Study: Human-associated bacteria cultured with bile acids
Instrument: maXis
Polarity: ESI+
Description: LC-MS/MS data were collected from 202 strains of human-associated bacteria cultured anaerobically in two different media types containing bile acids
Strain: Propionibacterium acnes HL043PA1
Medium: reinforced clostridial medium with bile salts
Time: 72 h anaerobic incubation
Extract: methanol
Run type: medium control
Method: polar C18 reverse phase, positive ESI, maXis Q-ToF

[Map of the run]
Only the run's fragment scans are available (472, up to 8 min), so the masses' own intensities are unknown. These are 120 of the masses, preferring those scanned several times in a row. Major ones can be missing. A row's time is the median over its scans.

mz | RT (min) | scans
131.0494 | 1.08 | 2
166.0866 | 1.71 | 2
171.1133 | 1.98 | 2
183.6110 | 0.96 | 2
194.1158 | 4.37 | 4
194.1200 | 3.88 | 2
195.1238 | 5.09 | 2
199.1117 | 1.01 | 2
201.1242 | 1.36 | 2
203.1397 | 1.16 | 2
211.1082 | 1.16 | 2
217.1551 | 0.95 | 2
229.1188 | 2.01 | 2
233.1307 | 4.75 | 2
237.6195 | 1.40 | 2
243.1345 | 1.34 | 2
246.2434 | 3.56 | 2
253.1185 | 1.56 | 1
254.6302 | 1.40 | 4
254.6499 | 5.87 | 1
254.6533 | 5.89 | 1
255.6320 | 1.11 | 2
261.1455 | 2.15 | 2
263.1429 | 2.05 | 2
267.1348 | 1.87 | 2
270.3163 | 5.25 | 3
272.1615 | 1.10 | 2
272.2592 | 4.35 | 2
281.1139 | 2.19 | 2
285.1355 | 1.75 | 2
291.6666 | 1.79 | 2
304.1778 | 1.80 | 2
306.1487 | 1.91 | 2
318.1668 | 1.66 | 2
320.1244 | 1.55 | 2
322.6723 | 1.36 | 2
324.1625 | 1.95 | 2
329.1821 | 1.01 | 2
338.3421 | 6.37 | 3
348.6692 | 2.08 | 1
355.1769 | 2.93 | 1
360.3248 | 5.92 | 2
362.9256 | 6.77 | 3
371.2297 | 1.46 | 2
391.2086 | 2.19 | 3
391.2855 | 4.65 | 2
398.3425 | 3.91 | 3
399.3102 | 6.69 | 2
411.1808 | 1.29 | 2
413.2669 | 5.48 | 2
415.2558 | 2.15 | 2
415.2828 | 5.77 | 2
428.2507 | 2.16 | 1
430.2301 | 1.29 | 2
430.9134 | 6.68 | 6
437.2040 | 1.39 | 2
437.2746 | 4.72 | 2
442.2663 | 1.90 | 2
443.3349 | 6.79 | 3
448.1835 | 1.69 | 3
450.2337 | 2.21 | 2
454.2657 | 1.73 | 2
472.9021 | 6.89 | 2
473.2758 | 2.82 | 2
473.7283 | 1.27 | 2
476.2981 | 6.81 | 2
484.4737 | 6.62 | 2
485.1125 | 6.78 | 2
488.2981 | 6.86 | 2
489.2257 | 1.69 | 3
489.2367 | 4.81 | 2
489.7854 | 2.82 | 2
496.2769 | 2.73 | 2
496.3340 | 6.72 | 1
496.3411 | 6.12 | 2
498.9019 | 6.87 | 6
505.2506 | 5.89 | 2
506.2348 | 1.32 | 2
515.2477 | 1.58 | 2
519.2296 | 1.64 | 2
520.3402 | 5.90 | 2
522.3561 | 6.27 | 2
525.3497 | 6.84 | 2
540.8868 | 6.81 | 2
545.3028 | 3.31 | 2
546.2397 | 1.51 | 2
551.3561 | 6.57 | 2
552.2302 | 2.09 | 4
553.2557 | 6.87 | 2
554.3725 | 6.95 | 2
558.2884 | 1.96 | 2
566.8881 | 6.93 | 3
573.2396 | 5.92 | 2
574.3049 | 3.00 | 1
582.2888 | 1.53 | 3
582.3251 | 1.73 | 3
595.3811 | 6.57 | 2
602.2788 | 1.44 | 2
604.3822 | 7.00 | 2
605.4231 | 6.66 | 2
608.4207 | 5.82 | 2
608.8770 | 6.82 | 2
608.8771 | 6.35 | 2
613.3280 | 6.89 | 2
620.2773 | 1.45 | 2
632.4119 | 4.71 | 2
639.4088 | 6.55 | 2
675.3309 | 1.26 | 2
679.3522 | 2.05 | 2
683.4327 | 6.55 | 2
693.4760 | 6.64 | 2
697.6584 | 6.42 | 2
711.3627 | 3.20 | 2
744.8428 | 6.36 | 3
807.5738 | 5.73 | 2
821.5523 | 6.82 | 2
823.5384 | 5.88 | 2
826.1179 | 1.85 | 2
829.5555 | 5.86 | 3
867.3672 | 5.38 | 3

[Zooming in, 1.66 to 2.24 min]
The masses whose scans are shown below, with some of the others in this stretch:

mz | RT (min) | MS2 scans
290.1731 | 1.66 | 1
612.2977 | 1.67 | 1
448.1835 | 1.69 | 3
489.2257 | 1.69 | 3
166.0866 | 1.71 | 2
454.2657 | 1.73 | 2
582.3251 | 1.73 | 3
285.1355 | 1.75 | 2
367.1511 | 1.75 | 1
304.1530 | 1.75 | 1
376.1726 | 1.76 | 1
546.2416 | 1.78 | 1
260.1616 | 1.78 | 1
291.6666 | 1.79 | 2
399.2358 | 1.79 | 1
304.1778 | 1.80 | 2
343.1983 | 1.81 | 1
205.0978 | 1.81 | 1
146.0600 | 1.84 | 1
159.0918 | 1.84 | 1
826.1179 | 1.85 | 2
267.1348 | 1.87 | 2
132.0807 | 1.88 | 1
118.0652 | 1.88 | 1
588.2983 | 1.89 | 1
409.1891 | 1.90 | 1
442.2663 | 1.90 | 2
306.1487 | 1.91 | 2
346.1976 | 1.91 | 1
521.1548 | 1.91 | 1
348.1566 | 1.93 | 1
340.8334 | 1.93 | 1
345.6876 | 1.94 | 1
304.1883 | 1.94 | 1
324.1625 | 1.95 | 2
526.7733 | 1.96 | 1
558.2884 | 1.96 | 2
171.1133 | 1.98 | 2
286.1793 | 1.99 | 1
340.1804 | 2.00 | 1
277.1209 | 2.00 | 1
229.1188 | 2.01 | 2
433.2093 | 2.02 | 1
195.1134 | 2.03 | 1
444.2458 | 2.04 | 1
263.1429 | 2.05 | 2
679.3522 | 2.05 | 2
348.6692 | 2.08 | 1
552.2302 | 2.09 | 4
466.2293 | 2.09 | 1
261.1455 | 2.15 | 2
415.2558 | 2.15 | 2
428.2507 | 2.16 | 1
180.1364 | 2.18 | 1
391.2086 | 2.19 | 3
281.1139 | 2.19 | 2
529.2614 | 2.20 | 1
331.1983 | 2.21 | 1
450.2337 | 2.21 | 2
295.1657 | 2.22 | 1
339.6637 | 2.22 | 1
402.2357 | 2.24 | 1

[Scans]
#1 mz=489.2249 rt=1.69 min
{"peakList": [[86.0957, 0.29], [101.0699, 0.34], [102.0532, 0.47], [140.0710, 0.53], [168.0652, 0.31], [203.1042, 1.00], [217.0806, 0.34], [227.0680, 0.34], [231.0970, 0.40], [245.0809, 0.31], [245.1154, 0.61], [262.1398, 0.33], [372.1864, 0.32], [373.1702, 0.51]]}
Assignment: Possibly a dimer of the ion at 245.1154. Small ions: 140.0710 C7H10NO2+, 86.0957 C5H12N+.

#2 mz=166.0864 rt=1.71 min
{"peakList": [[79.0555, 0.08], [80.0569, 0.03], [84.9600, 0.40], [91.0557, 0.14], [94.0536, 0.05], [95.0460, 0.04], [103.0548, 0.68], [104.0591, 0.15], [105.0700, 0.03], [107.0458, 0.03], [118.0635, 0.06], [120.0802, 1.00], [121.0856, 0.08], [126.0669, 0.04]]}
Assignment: [M+H]+ of C9H11NO2, probably Phenylalanine, NC(Cc1ccccc1)C(=O)O. Class: Carboxylic acids and derivatives. A better scan would help confirm this.
Chance of each structure for C9H11NO2 [M+H]+:
  Phenylalanine, NC(Cc1ccccc1)C(=O)O: 85%
  not listed: 15%

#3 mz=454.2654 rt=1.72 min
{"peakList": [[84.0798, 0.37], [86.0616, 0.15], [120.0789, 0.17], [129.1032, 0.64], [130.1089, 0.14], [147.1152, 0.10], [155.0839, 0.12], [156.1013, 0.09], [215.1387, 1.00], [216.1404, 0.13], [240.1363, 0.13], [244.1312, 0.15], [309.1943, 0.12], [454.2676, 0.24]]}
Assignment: Likely formula C21H35N5O6 ([M+H]+, ion C21H36N5O6+). A better scan would help confirm this.
Chance of each structure for C21H35N5O6 [M+H]+:
  CC(C)C(NC(=O)C1CCCN1C(=O)C(CCCCN)NC(=O)C1CCC(=O)N1)C(=O)O (in silico): 16%
  not listed: 84%

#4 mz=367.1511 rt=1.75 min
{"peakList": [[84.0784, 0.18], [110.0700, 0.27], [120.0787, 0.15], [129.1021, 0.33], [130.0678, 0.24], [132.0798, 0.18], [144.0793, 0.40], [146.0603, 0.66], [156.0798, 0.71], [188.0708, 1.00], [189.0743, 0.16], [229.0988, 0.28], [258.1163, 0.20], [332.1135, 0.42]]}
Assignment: [M+H]+ of C17H22N2O7; a weak lead is 1-beta-D-Glucopyranosyl-L-tryptophan, NC(Cc1cn(C2OC(CO)C(O)C(O)C2O)c2ccccc12)C(=O)O or something close to it.
Chance of each structure for C17H22N2O7 [M+H]+:
  1-beta-D-Glucopyranosyl-L-tryptophan, NC(Cc1cn(C2OC(CO)C(O)C(O)C2O)c2ccccc12)C(=O)O: 45%
  not listed: 55%

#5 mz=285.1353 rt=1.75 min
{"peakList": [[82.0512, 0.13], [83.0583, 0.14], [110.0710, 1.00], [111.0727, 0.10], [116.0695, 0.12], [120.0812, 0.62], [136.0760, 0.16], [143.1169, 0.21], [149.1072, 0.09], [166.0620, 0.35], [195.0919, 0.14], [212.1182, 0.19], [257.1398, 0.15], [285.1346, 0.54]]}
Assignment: [M+H]+ of C15H16N4O2; a weak lead is CYCLO(-HIS-PHE), O=C1NC(Cc2cnc[nH]2)C(=O)NC1Cc1ccccc1 or something close to it. Class: Carboxylic acids and derivatives.

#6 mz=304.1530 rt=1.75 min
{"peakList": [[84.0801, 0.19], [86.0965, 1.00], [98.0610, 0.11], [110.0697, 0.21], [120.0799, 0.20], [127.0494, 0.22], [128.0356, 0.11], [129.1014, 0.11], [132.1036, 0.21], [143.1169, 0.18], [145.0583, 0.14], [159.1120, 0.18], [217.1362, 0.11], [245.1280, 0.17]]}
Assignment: Tentative composition C17H22NO4+. A better scan would help confirm this.

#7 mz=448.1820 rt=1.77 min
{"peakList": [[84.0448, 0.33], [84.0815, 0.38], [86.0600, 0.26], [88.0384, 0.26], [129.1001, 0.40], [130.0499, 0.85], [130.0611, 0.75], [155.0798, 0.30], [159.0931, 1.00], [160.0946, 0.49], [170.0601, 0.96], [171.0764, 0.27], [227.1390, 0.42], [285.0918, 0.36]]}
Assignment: Tentative composition C20H26N5O7+. A better scan would help confirm this.
Chance of each structure for C20H25N5O7 [M+H]+:
  NC(=O)CCC(NC(=O)C(CC(=O)O)NC(=O)C(N)Cc1c[nH]c2ccccc12)C(=O)O: 16%
  NC(=O)CC(NC(=O)C(CCC(=O)O)NC(=O)C(N)Cc1c[nH]c2ccccc12)C(=O)O: 7%
  NC(=O)CCC(NC(=O)C(Cc1c[nH]c2ccccc12)NC(=O)C(N)CC(=O)O)C(=O)O: 3%
  not listed: 74%

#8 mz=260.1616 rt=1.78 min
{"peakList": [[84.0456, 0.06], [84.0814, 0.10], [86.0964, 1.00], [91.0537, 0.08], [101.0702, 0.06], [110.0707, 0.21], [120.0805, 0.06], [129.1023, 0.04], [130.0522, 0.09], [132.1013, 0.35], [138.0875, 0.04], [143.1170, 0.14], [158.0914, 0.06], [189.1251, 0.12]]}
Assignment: Likely formula C11H21N3O4 ([M+H]+, ion C11H22N3O4+). A better scan would help confirm this.
Chance of each structure for C11H21N3O4 [M+H]+:
  Gly-Ala-Ile, CCC(C)C(NC(=O)C(C)NC(=O)CN)C(=O)O: 17%
  Ala-Gly-Ile, CCC(C)C(NC(=O)CNC(=O)C(C)N)C(=O)O: 10%
  not listed: 73%

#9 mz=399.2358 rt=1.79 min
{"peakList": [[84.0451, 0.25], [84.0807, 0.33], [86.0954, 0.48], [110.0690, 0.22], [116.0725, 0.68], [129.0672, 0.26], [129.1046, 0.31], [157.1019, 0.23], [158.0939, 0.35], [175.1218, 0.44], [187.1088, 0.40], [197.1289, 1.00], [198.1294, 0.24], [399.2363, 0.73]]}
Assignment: Fragment formulas: 197.1289 C10H17N2O2+, 187.1088 C8H15N2O3+, 86.0954 C5H12N+. [M+H]+ of C17H30N6O5; a weak lead is Pyroglutamylisoleucylarginine, CCC(C)C(NC(=O)C1CCC(=O)N1)C(=O)NC(CCCN=C(N)N)C(=O)O or something close to it.

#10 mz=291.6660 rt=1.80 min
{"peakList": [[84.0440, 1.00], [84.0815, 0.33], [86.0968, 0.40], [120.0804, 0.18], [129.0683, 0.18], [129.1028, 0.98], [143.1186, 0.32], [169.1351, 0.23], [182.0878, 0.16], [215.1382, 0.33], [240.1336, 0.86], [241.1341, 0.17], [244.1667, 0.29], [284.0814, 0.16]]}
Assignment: Small ions: 86.0968 C5H12N+, 84.0815 C5H10N+, 84.0440 C4H6NO+.

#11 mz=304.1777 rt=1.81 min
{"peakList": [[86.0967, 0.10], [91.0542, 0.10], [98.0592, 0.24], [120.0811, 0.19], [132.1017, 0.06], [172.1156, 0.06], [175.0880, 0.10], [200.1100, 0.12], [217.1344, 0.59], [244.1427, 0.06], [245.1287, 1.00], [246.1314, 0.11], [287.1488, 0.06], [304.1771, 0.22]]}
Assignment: Likely N=C(N)NCCCC1NC(=O)C(Cc2ccccc2)NC1=O or a close isomer (C15H21N5O2, [M+H]+). Class: Carboxylic acids and derivatives.

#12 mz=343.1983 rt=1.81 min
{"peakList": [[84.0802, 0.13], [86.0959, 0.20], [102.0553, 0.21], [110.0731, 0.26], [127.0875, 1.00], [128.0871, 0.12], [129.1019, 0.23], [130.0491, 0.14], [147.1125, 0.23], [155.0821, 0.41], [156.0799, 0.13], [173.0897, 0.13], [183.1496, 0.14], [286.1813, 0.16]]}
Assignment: Tentative composition C15H27N4O5+. A better scan would help confirm this.

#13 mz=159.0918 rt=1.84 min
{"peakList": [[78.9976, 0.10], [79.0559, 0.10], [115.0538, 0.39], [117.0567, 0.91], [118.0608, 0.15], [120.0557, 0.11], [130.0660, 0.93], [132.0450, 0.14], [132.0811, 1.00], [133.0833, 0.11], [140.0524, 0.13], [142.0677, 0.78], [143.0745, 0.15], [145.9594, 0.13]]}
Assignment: Likely formula C10H10N2 ([M+H]+, ion C10H11N2+). A better scan would help confirm this.
Chance of each structure for C10H10N2 [M+H]+:
  1,2,3,4-tetrahydropyrrolo[2,3-b]indole, c1ccc2c3c([nH]c2c1)NCC3: 13%
  not listed: 87%

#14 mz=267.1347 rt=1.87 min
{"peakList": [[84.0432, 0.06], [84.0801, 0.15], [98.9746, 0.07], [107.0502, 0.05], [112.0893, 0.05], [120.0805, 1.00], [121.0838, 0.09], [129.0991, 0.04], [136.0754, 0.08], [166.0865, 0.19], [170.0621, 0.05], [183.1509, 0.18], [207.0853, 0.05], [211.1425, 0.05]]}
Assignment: Tentative composition C13H19N2O4+. Class: Carboxylic acids and derivatives.
Chance of each structure for C13H18N2O4 [M+H]+:
  H-Thr-Phe-OH, CC(O)C(N)C(=O)NC(Cc1ccccc1)C(=O)O: 14%
  not listed: 86%

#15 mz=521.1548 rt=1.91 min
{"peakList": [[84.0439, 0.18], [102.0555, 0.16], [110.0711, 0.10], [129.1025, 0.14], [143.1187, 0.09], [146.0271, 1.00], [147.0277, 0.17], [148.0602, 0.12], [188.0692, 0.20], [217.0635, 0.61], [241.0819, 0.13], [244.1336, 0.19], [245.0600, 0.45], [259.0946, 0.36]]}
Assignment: Small ions: 143.1187 C7H15N2O+, 129.1025 C6H13N2O+, 102.0555 C4H8NO2+, 84.0439 C4H6NO+.

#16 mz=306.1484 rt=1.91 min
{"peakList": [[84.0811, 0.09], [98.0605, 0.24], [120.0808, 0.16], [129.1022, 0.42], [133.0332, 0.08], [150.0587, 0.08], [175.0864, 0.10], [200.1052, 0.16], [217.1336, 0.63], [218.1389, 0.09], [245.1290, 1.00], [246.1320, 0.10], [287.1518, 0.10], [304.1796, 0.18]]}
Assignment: Tentative composition C12H24N3O4S+. A better scan would help confirm this.

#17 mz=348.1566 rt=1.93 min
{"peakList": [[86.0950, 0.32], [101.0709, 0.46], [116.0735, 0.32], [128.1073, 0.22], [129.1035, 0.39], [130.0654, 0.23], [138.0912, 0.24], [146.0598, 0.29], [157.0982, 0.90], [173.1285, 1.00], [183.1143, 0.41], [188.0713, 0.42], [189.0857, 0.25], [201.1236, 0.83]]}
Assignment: Assigned ions: 201.1236 C9H17N2O3+, 188.0713 C11H10NO2+, 173.1285 C8H17N2O2+, 146.0598 C9H8NO+, 138.0912 C8H12NO+, 101.0709 C4H9N2O+. Tentative composition C14H26N3O5S+.
Chance of each structure for C14H25N3O5S [M+H]+:
  Thr-Met-Pro, CSCCC(NC(=O)C(N)C(C)O)C(=O)N1CCCC1C(=O)O: 14%
  not listed: 86%

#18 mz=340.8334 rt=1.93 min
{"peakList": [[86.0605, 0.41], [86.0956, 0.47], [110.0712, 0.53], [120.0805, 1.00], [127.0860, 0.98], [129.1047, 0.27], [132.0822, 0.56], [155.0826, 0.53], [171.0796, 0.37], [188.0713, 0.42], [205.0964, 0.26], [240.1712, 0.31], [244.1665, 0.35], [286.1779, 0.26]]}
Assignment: Small ions: 120.0805 C8H10N+, 86.0956 C5H12N+, 86.0605 C4H8NO+.

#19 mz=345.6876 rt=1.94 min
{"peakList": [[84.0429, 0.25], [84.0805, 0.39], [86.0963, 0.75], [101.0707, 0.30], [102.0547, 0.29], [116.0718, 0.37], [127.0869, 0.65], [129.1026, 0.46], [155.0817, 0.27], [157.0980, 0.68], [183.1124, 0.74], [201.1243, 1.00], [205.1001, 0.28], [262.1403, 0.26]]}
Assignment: Small ions: 129.1026 C6H13N2O+, 127.0869 C6H11N2O+, 101.0707 C4H9N2O+, 86.0963 C5H12N+, 84.0805 C5H10N+.

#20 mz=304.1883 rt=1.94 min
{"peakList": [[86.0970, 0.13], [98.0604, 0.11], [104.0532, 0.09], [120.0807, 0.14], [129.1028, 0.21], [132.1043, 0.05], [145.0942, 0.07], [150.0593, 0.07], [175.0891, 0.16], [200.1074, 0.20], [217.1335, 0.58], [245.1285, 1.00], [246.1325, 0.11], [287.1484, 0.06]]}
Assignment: Small ions: 129.1028 C6H13N2O+, 120.0807 C8H10N+, 98.0604 C5H8NO+, 86.0970 C5H12N+.

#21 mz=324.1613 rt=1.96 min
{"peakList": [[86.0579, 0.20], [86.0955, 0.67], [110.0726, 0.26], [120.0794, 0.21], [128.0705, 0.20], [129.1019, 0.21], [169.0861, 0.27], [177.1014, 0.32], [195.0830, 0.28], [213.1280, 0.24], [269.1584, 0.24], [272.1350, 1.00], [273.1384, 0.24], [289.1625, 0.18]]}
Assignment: Tentative composition C20H22NO3+. A better scan would help confirm this. Much of the strong signal is not assigned to this ion.

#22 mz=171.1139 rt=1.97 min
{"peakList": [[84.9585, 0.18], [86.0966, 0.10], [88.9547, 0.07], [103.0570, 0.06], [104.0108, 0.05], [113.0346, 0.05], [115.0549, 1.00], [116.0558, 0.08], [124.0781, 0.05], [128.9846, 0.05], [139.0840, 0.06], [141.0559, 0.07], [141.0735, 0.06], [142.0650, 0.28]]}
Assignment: Tentative composition C8H15N2O2+. Much of the strong signal is not assigned to this ion.

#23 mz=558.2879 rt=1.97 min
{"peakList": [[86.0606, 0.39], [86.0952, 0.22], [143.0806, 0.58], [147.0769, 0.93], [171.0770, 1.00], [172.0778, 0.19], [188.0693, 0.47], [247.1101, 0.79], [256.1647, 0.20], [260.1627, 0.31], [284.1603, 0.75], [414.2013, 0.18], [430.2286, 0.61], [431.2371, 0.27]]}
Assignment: Likely formula C23H39N7O9 ([M+H]+, ion C23H40N7O9+). A better scan would help confirm this.

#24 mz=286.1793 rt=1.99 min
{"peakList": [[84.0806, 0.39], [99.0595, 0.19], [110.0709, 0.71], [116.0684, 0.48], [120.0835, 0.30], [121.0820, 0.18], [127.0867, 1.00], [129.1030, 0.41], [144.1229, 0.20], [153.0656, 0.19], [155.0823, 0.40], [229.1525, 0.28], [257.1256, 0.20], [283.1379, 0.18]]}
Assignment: Small ions: 110.0709 C5H8N3+, 84.0806 C5H10N+.

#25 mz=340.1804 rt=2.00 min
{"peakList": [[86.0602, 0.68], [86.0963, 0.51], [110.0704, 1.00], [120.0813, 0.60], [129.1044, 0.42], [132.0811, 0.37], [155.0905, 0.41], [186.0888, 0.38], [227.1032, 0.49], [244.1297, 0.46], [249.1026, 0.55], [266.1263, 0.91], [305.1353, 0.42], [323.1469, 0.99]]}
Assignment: Small ions: 132.0811 C9H10N+, 120.0813 C8H10N+, 110.0704 C5H8N3+, 86.0963 C5H12N+, 86.0602 C4H8NO+.

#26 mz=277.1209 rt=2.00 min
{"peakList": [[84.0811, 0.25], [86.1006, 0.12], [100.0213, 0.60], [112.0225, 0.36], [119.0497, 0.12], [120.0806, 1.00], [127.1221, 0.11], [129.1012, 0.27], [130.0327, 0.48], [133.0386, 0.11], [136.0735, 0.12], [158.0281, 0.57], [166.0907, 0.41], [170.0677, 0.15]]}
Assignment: Small ions: 127.1221 C7H15N2+, 120.0806 C8H10N+, 84.0811 C5H10N+.

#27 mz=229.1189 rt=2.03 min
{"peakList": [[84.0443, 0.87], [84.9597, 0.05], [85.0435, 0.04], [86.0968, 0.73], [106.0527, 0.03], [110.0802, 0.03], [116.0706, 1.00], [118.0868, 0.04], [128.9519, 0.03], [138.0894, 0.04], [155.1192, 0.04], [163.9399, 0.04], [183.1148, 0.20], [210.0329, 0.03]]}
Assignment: Assigned ions: 118.0868 C5H12NO2+, 116.0706 C5H10NO2+, 86.0968 C5H12N+, 84.0443 C4H6NO+. Likely formula C10H16N2O4 ([M+H]+, ion C10H17N2O4+). Class: Carboxylic acids and derivatives.

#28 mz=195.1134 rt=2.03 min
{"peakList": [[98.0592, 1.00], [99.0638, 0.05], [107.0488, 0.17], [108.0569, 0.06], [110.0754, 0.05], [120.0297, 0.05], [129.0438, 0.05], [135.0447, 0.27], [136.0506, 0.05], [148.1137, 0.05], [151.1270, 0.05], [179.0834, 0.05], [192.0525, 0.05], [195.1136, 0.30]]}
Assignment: The ion is C10H15N2O2+. A better scan would help confirm this.

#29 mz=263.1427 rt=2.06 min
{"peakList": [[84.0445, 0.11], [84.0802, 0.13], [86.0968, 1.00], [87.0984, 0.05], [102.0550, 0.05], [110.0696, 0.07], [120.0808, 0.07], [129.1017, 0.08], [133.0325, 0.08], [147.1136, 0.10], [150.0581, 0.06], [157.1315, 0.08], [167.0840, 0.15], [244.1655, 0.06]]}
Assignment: Likely formula C11H22N2O3S ([M+H]+, ion C11H23N2O3S+). Class: Carboxylic acids and derivatives.
Chance of each structure for C11H22N2O3S [M+H]+:
  Leu-met, CSCCC(NC(=O)C(N)CC(C)C)C(=O)O: 17%
  H-Ile-Met-OH, CCC(C)C(N)C(=O)NC(CCSC)C(=O)O: 6%
  not listed: 77%

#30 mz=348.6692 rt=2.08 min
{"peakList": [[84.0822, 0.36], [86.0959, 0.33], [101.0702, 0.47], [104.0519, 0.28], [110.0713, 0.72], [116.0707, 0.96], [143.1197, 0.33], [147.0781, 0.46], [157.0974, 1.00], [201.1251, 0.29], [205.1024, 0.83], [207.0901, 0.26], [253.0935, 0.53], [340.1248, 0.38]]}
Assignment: Small ions: 116.0707 C5H10NO2+, 101.0702 C4H9N2O+, 86.0959 C5H12N+.

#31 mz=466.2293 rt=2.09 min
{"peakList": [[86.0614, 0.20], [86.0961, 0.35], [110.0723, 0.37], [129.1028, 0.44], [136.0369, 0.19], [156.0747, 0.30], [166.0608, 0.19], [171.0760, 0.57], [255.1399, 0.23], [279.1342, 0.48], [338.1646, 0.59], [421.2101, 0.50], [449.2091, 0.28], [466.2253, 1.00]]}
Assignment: Tentative composition C19H33N5NaO7+. Another ion of the same compound would help confirm this.

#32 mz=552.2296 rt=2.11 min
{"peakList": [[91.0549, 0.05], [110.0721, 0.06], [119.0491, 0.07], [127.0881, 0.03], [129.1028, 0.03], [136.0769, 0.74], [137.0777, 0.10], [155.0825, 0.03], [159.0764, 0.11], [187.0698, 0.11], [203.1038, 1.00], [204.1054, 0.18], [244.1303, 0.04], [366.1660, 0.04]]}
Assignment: [M+H]+ of C24H33N5O10; a weak lead is CC(NC(=O)C(N)CC(=O)O)C(=O)NC(Cc1ccc(O)cc1)C(=O)N1CCCC1C(=O)NC(CO)C(=O)O or something close to it. Class: Polypeptides.

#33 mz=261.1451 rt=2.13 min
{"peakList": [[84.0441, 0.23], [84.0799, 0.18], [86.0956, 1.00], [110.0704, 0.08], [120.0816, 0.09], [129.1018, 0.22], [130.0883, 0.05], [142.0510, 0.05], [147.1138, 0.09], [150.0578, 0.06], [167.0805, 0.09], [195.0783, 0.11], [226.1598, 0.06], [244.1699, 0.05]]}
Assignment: Likely gamma-Glutamylleucine, CC(C)CC(NC(=O)CCC(N)C(=O)O)C(=O)O or a close isomer (C11H20N2O5, [M+H]+). Class: Carboxylic acids and derivatives.
Chance of each structure for C11H20N2O5 [M+H]+:
  gamma-Glutamylleucine, CC(C)CC(NC(=O)CCC(N)C(=O)O)C(=O)O: 42%
  gamma-Glu-Ile, CCC(C)C(NC(=O)CCC(N)C(=O)O)C(=O)O: 11%
  not listed: 47%

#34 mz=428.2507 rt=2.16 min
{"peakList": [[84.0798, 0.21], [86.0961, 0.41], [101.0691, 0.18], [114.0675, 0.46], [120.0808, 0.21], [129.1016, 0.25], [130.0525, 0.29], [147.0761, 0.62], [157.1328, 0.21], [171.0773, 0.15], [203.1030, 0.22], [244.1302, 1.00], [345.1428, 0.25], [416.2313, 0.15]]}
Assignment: Likely formula C19H33N5O6 ([M+H]+, ion C19H34N5O6+). Class: Polypeptides. A better scan would help confirm this.
Chance of each structure for C19H33N5O6 [M+H]+:
  CCC(C)C(NC(=O)C(C)N)C(=O)N1CCCC1C(=O)NC(CCC(N)=O)C(=O)O (in silico): 11%
  CC(C)CC(NC(=O)C(C)N)C(=O)N1CCCC1C(=O)NC(CCC(N)=O)C(=O)O (in silico): 7%
  not listed: 82%

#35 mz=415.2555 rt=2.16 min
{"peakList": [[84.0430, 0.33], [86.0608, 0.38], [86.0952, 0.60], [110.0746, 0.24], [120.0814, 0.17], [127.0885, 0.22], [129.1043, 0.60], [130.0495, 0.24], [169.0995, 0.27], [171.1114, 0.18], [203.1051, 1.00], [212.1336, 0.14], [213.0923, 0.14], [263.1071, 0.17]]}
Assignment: Assigned product ions: 130.0495 C5H8NO3+, 120.0814 C8H10N+, 86.0608 C4H8NO+. Tentative composition C19H35N4O6+.

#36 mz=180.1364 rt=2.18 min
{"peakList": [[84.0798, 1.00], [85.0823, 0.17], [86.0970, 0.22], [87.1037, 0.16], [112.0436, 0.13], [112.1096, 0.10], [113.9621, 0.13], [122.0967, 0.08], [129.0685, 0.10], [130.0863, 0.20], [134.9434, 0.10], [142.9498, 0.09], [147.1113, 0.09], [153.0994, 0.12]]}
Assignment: Small ions: 122.0967 C8H12N+, 86.0970 C5H12N+, 84.0798 C5H10N+.

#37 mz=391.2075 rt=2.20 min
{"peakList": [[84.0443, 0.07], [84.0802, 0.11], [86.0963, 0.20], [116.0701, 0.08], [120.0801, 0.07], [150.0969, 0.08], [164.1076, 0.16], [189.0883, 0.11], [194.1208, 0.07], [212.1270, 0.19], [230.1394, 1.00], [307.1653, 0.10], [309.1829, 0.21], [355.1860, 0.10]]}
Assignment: Likely formula C17H30N2O8 ([M+H]+, ion C17H31N2O8+). Class: Carboxylic acids and derivatives. A better scan would help confirm this.
Chance of each structure for C17H30N2O8 [M+H]+:
  CC(C)CC(NCC(=O)C(O)C(O)C(O)CO)C(=O)N1CCCC1C(=O)O (in silico): 16%
  not listed: 84%

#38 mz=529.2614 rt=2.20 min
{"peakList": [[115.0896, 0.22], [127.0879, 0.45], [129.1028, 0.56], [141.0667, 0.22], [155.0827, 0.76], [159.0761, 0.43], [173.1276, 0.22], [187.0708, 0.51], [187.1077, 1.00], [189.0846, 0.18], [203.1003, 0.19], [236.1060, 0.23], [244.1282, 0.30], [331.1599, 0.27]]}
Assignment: Small ions: 159.0761 C6H11N2O3+, 129.1028 C6H13N2O+.

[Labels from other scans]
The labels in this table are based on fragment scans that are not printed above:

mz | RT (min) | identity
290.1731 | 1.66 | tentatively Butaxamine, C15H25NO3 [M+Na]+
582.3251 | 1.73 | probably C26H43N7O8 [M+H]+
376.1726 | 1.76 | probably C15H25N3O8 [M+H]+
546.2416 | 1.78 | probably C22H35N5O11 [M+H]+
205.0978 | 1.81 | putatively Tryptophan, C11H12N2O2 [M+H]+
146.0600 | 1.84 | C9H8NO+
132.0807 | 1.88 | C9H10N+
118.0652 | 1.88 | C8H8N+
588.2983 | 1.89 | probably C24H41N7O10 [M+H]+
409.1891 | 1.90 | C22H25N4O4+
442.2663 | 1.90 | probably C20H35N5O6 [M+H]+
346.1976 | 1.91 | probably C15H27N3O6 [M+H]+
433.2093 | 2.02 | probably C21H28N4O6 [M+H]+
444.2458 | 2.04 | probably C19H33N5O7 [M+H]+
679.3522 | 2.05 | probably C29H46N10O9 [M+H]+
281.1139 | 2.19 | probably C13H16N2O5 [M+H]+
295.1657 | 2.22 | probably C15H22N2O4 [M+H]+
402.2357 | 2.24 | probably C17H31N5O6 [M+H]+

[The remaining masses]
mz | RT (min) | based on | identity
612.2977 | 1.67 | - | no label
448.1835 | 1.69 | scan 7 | tentatively C20H26N5O7+
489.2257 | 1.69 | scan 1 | no label
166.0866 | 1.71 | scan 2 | likely Phenylalanine, C9H11NO2 [M+H]+
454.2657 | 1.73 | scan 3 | probably C21H35N5O6 [M+H]+
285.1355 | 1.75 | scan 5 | tentatively CYCLO(-HIS-PHE) or an isomer, C15H16N4O2 [M+H]+
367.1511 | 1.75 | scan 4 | tentatively 1-beta-D-Glucopyranosyl-L-tryptophan or an isomer, C17H22N2O7 [M+H]+
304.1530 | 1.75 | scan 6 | tentatively C17H22NO4+
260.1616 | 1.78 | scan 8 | probably C11H21N3O4 [M+H]+
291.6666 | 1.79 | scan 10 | no label
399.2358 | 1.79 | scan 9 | tentatively Pyroglutamylisoleucylarginine or an isomer, C17H30N6O5 [M+H]+
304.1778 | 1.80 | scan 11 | likely N=C(N)NCCCC1NC(=O)C(Cc2ccccc2)NC1=O or an isomer, C15H21N5O2 [M+H]+
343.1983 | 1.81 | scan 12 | tentatively C15H27N4O5+
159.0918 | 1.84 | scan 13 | probably C10H10N2 [M+H]+
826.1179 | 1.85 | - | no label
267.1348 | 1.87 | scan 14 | tentatively C13H19N2O4+
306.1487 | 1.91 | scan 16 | tentatively C12H24N3O4S+
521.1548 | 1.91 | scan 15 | no label
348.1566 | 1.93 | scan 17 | tentatively C14H26N3O5S+
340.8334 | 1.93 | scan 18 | no label
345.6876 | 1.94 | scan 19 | no label
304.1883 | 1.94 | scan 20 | no label
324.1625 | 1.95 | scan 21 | tentatively C20H22NO3+ (the spectrum may be mixed)
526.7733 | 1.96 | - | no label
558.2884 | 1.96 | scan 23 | probably C23H39N7O9 [M+H]+
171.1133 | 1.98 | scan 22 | tentatively C8H15N2O2+ (the spectrum may be mixed)
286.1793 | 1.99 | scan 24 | no label
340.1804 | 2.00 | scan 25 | no label
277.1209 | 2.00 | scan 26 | no label
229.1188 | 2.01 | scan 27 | probably C10H16N2O4 [M+H]+
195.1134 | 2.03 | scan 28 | probably C10H15N2O2+
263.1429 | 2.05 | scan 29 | probably C11H22N2O3S [M+H]+
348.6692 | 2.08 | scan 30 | no label
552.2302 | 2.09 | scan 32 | tentatively CC(NC(=O)C(N)CC(=O)O)C(=O)NC(Cc1ccc(O)cc1)C(=O)N1CCCC1C(=O)NC(CO)C(=O)O or an isomer, C24H33N5O10 [M+H]+
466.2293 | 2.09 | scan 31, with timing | probably [M+Na]+ of the molecule that gives 444.2458 (C19H33N5O7)
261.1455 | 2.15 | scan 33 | likely gamma-Glutamylleucine or an isomer, C11H20N2O5 [M+H]+
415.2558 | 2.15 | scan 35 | tentatively C19H35N4O6+
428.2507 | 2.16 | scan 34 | probably C19H33N5O6 [M+H]+
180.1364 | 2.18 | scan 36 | no label
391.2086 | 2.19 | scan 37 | probably C17H30N2O8 [M+H]+
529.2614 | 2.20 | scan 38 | no label
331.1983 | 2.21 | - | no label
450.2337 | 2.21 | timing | probably [M+Na]+ of the molecule that gives 428.2507 (C19H33N5O6)
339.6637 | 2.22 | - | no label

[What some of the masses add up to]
- At 2.04 min, 2 masses probably come from one molecule, C19H33N5O7: 444.2458 [M+H]+ and 466.2293 [M+Na]+.
- At 2.16 min, 2 masses probably come from one molecule, C19H33N5O6: 428.2507 [M+H]+ and 450.2337 [M+Na]+.